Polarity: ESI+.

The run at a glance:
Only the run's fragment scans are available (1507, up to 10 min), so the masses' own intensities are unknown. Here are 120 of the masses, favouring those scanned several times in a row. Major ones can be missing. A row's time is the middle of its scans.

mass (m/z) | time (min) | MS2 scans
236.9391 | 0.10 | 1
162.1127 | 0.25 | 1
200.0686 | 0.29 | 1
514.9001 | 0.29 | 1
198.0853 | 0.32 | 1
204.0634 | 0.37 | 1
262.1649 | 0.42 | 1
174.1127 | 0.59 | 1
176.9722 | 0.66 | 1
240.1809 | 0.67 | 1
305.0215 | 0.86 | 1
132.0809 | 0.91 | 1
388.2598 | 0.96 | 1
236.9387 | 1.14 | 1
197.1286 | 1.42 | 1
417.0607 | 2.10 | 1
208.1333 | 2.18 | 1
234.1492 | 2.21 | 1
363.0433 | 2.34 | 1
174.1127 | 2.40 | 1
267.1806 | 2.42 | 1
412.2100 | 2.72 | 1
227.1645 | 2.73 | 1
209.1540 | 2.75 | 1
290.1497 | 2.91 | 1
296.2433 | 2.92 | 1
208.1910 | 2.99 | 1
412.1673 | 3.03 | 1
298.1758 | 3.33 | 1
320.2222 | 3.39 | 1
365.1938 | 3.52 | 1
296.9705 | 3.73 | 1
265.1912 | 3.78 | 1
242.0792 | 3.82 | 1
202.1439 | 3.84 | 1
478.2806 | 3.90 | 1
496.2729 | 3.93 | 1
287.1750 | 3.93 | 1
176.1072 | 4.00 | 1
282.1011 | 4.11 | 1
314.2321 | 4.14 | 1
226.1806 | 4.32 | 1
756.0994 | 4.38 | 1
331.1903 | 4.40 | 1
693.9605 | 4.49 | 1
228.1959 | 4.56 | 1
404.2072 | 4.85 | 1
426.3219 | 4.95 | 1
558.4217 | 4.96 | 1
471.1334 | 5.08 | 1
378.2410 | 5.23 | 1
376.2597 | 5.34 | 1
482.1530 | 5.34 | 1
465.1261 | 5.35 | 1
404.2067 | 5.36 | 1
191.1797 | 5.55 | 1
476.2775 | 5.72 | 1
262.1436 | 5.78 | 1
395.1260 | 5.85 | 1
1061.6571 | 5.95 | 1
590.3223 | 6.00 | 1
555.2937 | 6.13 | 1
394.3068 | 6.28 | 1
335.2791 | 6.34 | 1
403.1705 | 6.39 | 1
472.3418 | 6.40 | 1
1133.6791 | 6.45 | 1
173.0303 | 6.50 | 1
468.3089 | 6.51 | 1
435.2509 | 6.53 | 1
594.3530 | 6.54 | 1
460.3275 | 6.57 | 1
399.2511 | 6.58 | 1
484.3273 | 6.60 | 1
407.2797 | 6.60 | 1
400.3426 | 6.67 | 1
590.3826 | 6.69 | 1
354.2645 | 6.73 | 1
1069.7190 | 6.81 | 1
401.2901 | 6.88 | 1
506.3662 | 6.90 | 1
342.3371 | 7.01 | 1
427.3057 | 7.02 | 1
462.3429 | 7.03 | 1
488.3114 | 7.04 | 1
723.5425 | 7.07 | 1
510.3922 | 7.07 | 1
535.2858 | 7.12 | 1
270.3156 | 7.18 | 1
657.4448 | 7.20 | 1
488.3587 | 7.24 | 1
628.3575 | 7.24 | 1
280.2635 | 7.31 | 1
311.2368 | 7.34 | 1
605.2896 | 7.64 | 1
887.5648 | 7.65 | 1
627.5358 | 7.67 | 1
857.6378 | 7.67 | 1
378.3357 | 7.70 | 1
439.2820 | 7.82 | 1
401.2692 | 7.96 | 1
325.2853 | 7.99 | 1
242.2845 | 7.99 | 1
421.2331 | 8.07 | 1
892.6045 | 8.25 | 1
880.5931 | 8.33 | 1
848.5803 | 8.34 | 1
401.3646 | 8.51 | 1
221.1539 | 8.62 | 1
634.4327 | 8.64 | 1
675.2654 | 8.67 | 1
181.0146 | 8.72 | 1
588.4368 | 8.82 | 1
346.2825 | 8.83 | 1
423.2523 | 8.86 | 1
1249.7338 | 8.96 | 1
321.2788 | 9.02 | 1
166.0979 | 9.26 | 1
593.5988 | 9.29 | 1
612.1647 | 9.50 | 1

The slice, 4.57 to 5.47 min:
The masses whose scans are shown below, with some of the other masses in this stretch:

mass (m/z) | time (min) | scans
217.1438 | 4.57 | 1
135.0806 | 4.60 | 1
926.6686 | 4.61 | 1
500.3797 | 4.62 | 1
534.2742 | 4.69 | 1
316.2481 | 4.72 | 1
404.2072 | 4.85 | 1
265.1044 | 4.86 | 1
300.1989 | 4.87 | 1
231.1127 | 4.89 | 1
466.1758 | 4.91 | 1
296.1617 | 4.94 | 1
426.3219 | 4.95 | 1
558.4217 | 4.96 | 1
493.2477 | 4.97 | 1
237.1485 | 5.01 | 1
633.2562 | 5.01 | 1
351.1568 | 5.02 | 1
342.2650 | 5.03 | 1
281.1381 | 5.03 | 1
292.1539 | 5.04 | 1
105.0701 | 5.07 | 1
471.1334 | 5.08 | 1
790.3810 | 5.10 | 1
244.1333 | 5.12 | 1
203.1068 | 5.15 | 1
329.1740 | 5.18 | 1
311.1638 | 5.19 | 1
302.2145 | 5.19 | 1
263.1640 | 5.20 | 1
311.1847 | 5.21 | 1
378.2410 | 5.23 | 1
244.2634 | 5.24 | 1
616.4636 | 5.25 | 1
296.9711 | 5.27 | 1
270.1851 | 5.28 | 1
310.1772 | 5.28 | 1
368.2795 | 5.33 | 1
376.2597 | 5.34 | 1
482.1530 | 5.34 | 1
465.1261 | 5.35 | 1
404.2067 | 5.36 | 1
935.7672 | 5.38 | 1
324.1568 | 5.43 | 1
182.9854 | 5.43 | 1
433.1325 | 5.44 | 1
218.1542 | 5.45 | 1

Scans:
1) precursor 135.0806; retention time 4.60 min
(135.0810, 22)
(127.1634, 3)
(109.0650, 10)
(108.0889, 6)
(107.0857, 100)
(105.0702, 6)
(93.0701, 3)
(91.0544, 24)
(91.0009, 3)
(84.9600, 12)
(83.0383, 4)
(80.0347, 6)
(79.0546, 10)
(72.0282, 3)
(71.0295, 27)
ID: Composition C9H11O+; not identified further. May be an in-source fragment.
Peak formulas, by exact mass:
  79.0546 C6H7+
  91.0544 C7H7+
  105.0702 C8H9+
  107.0857 C8H11+
  109.0650 C7H9O+
  135.0810 C9H11O+ precursor

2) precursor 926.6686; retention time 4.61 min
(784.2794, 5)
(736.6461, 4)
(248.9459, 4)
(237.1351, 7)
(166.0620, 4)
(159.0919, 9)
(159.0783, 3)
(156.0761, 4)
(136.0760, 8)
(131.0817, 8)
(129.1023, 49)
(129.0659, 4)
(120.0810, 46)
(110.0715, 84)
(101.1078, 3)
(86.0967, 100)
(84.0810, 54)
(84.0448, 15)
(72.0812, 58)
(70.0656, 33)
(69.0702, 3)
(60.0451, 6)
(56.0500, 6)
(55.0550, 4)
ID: Low-mass fragments fit 159.0919 C10H11N2+, 136.0760 C8H10NO+, 131.0817 C5H11N2O2+, 129.1023 C6H13N2O+, 120.0810 C8H10N+, 110.0715 C5H8N3+, 86.0967 C5H12N+, 84.0810 C5H10N+, 84.0448 C4H6NO+, 72.0812 C4H10N+, 70.0656 C4H8N+, 60.0451 C2H6NO+, 56.0500 C3H6N+. Often a marker: 120.0810 (phenylalanine immonium), 110.0715 (histidine immonium), 86.0967 (leucine or isoleucine immonium); isomers are possible.

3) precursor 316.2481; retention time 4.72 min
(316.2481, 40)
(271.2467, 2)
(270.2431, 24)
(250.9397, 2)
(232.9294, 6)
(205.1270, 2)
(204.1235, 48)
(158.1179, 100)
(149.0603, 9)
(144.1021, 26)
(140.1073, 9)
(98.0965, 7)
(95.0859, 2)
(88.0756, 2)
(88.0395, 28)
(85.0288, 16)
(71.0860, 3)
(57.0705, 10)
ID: Composition C17H34NO4+; not identified further.
Peak formulas, by exact mass:
  57.0705 C4H9+
  85.0288 C4H5O2+
  88.0395 C3H6NO2+
  98.0965 C6H12N+
  140.1073 C8H14NO+
  144.1021 C7H14NO2+
  149.0603 C9H9O2+
  158.1179 C8H16NO2+
  204.1235 C9H18NO4+
  270.2431 C16H32NO2+
  316.2481 C17H34NO4+ precursor

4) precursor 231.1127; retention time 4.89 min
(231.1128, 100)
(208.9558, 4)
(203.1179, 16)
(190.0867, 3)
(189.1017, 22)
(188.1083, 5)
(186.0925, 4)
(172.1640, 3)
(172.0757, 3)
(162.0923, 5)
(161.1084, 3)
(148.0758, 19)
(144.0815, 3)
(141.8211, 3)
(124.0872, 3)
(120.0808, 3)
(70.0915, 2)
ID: Composition C13H15N2O2+; not identified further.
Peak formulas, by exact mass:
  120.0808 C8H10N+
  144.0815 C10H10N+
  148.0758 C9H10NO+
  161.1084 C10H13N2+
  162.0923 C10H12NO+
  172.0757 C11H10NO+
  186.0925 C12H12NO+
  188.1083 C12H14NO+
  189.1017 C11H13N2O+
  190.0867 C11H12NO2+
  203.1179 C12H15N2O+
  231.1128 C13H15N2O2+ precursor

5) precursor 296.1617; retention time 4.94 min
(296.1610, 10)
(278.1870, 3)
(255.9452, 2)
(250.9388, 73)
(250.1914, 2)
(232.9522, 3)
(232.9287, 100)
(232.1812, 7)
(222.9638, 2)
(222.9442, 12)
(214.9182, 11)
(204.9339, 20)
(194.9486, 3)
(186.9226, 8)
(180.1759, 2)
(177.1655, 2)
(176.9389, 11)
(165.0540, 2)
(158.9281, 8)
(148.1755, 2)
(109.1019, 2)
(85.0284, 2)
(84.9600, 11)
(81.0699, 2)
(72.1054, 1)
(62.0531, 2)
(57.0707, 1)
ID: Reads as inorganic or metal-containing ion.

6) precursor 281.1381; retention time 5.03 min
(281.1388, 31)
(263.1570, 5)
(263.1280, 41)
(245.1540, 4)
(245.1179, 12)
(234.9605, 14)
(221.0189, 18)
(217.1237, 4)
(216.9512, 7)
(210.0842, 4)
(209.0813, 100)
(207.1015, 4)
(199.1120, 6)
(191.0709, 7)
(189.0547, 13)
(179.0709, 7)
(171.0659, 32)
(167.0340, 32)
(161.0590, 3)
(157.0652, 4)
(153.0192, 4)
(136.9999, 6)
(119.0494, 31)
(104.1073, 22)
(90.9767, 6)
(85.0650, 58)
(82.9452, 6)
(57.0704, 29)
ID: Composition C15H21O5+; not identified further.
Peak formulas, by exact mass:
  57.0704 C4H9+
  85.0650 C5H9O+
  119.0494 C8H7O+
  153.0192 C7H5O4+
  167.0340 C8H7O4+
  171.0659 C8H11O4+
  179.0709 C10H11O3+
  191.0709 C11H11O3+
  199.1120 C14H15O+
  207.1015 C12H15O3+
  209.0813 C11H13O4+
  217.1237 C14H17O2+
  245.1179 C15H17O3+
  263.1280 C15H19O4+
  281.1388 C15H21O5+ precursor

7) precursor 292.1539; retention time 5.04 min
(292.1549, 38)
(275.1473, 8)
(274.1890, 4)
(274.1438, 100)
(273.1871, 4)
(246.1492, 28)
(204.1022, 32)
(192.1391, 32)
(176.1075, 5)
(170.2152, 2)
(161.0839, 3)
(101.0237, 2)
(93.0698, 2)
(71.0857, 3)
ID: C16H22NO4+; most likely C16H21NO4 as [M+H]+. No structure assigned.
Peak formulas, by exact mass:
  176.1075 C11H14NO+
  192.1391 C12H18NO+
  204.1022 C12H14NO2+
  246.1492 C15H20NO2+
  274.1438 C16H20NO3+
  292.1549 C16H22NO4+ precursor

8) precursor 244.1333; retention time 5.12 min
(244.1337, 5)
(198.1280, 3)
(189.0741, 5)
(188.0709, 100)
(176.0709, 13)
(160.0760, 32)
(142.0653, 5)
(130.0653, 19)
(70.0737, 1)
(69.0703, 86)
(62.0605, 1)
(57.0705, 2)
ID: C15H18NO2+; most likely C15H17NO2 as [M+H]+. No structure assigned.
Structure candidates for C15H17NO2 [M+H]+, most likely first:
  Monaprenylindole A, CC(C)=CCc1ccc2c(CC(=O)O)c[nH]c2c1 (0.10)
  CC(C)=CCOC(=O)Cc1c[nH]c2ccccc12 (in silico) (0.06)
  other (0.84)
Peak formulas, by exact mass:
  69.0703 C5H9+
  130.0653 C9H8N+
  142.0653 C10H8N+
  160.0760 C10H10NO+
  176.0709 C10H10NO2+
  188.0709 C11H10NO2+
  244.1337 C15H18NO2+ precursor

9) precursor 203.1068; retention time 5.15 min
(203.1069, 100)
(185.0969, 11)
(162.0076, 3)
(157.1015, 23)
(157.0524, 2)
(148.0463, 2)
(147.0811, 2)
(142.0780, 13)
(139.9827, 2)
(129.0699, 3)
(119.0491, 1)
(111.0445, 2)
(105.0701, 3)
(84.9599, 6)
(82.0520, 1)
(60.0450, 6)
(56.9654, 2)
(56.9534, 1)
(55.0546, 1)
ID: Composition C13H15O2+; not identified further.
Structure candidates for C13H14O2 [M+H]+, most likely first:
  Incrustoporin, CCC1C=C(c2ccc(C)cc2)C(=O)O1 (0.05)
  CC1=C(C)C(c2ccc(C)cc2)OC1=O (in silico) (0.05)
  other (0.90)
Peak formulas, by exact mass:
  55.0546 C4H7+
  105.0701 C8H9+
  111.0445 C6H7O2+
  119.0491 C8H7O+
  129.0699 C10H9+
  142.0780 C11H10+•
  147.0811 C10H11O+
  157.1015 C12H13+
  185.0969 C13H13O+
  203.1069 C13H15O2+ precursor

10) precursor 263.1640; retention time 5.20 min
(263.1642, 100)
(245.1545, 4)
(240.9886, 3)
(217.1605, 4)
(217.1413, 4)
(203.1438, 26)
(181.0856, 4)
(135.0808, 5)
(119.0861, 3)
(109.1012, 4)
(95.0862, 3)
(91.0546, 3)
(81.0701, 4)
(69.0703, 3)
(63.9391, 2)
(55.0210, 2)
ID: Composition C16H23O3+; not identified further.
Peak formulas, by exact mass:
  69.0703 C5H9+
  81.0701 C6H9+
  91.0546 C7H7+
  95.0862 C7H11+
  109.1012 C8H13+
  119.0861 C9H11+
  135.0808 C9H11O+
  181.0856 C10H13O3+
  203.1438 C14H19O+
  245.1545 C16H21O2+
  263.1642 C16H23O3+ precursor

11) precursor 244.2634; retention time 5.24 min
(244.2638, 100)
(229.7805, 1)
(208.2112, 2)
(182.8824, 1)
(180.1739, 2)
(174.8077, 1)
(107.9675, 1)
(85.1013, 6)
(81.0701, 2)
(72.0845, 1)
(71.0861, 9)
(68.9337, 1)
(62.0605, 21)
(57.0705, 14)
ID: C15H34NO+; most likely C15H33NO as [M+H]+. No structure assigned.
Structure candidates for C15H33NO [M+H]+, most likely first:
  2-(tridecan-2-ylamino)ethanol, CCCCCCCCCCCC(C)NCCO (0.13)
  other (0.87)
Peak formulas, by exact mass:
  57.0705 C4H9+
  62.0605 C2H8NO+
  71.0861 C5H11+
  81.0701 C6H9+
  85.1013 C6H13+
  244.2638 C15H34NO+ precursor

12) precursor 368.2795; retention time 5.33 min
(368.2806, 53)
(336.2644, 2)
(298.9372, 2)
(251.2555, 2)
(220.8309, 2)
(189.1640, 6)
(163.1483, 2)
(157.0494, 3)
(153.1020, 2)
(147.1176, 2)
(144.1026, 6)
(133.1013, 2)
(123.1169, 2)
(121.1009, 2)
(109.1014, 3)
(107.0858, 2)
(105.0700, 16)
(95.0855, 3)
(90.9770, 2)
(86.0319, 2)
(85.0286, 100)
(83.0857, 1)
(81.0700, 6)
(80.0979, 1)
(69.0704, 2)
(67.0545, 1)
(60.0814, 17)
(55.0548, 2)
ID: Composition C21H38NO4+; not identified further.
Peak formulas, by exact mass:
  60.0814 C3H10N+
  81.0700 C6H9+
  85.0286 C4H5O2+
  105.0700 C8H9+
  144.1026 C7H14NO2+
  189.1640 C14H21+
  368.2806 C21H38NO4+ precursor

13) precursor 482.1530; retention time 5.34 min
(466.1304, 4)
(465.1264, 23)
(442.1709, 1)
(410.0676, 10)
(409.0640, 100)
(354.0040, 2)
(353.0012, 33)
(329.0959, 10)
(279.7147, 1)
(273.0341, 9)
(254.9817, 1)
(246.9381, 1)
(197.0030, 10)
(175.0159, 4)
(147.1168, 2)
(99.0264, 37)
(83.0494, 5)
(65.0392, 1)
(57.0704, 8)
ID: Losses from the precursor: NH3 to 465.1264. Low-mass fragments fit 57.0704 C4H9+.

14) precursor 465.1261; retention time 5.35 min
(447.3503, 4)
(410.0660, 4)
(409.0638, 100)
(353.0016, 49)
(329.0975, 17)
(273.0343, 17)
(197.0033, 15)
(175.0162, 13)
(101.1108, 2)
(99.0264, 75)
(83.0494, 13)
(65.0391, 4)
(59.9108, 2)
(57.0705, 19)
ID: Losses from the precursor: C4H8 to 409.0638. Low-mass fragments fit 83.0494 C5H7O+, 57.0705 C4H9+.

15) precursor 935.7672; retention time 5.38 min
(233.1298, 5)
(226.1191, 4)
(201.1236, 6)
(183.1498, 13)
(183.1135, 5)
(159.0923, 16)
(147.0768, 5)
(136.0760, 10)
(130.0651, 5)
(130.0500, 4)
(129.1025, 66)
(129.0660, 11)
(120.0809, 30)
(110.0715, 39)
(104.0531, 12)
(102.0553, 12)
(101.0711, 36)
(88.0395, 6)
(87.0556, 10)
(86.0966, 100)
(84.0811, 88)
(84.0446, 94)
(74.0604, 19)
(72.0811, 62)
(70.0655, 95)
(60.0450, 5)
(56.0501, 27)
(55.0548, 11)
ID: Low-mass fragments fit 159.0923 C10H11N2+, 136.0760 C8H10NO+, 129.1025 C6H13N2O+, 129.0660 C5H9N2O2+, 120.0809 C8H10N+, 110.0715 C5H8N3+, 102.0553 C4H8NO2+, 101.0711 C4H9N2O+, 88.0395 C3H6NO2+, 87.0556 C3H7N2O+, 86.0966 C5H12N+, 84.0811 C5H10N+, 84.0446 C4H6NO+, 74.0604 C3H8NO+, 72.0811 C4H10N+, 70.0655 C4H8N+, 56.0501 C3H6N+, 55.0548 C4H7+. Often a marker: 159.0923 (tryptophan immonium), 120.0809 (phenylalanine immonium), 110.0715 (histidine immonium); isomers are possible.

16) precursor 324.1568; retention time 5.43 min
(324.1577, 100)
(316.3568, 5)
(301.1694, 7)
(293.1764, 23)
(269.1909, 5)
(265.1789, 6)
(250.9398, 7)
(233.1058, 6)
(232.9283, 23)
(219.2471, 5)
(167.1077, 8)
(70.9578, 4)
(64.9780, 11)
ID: Composition C18H23NNaO3+; not identified further. This ion alone may not settle the call.

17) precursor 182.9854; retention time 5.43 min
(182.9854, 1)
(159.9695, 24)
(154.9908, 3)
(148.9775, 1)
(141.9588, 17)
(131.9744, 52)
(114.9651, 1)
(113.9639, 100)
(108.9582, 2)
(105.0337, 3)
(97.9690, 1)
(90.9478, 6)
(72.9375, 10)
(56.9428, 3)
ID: Reads as inorganic or metal-containing ion.

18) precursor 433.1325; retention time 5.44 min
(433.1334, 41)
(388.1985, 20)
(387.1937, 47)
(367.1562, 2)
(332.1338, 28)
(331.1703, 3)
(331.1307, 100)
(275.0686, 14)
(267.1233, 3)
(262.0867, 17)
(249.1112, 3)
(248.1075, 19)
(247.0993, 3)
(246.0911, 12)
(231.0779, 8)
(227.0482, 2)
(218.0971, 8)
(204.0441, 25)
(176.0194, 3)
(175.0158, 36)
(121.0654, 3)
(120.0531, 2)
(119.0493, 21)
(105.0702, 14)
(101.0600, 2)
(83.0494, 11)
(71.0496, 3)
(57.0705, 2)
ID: Low-mass fragments fit 105.0702 C8H9+, 83.0494 C5H7O+.

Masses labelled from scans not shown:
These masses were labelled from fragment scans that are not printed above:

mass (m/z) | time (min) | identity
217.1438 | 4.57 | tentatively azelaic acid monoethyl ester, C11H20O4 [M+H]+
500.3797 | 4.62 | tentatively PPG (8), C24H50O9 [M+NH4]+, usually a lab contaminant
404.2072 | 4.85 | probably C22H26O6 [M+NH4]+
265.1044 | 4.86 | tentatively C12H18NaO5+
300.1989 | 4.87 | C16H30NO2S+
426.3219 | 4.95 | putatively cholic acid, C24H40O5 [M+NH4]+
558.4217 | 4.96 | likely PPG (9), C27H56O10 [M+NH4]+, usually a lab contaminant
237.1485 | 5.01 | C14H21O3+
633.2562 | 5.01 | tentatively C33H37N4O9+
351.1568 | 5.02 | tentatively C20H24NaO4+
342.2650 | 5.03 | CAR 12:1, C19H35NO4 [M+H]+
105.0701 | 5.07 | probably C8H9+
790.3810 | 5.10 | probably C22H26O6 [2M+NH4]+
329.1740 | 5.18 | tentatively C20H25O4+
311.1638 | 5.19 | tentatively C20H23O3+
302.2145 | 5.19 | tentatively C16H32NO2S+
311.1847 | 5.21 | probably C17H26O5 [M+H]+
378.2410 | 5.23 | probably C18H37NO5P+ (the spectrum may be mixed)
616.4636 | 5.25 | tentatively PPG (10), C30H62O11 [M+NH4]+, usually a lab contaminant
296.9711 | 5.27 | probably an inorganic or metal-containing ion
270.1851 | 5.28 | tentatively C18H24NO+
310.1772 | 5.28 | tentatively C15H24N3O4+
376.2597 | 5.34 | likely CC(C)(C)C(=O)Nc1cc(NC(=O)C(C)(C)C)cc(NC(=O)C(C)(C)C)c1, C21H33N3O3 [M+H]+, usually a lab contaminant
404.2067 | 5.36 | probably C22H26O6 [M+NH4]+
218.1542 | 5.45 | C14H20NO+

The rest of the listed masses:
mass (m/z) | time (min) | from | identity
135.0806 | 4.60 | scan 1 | C9H11O+
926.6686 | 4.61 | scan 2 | unassigned
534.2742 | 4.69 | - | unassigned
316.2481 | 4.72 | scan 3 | C17H34NO4+
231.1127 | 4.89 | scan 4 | C13H15N2O2+
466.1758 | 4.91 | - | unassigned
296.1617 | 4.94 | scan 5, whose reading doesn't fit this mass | unassigned
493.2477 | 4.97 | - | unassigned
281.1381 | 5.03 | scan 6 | C15H21O5+
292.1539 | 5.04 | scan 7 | probably C16H21NO4 [M+H]+
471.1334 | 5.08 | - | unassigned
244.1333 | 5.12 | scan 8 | probably C15H17NO2 [M+H]+
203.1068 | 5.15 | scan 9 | C13H15O2+
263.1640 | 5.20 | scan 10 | C16H23O3+
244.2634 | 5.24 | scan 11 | probably C15H33NO [M+H]+
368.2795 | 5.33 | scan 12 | C21H38NO4+
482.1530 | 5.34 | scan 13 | unassigned
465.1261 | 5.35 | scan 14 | unassigned
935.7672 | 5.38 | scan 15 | unassigned
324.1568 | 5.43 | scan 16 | probably C18H23NNaO3+
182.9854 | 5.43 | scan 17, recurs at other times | probably an inorganic or metal-containing ion (perhaps background, or a peak's tail)
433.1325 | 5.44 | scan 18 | unassigned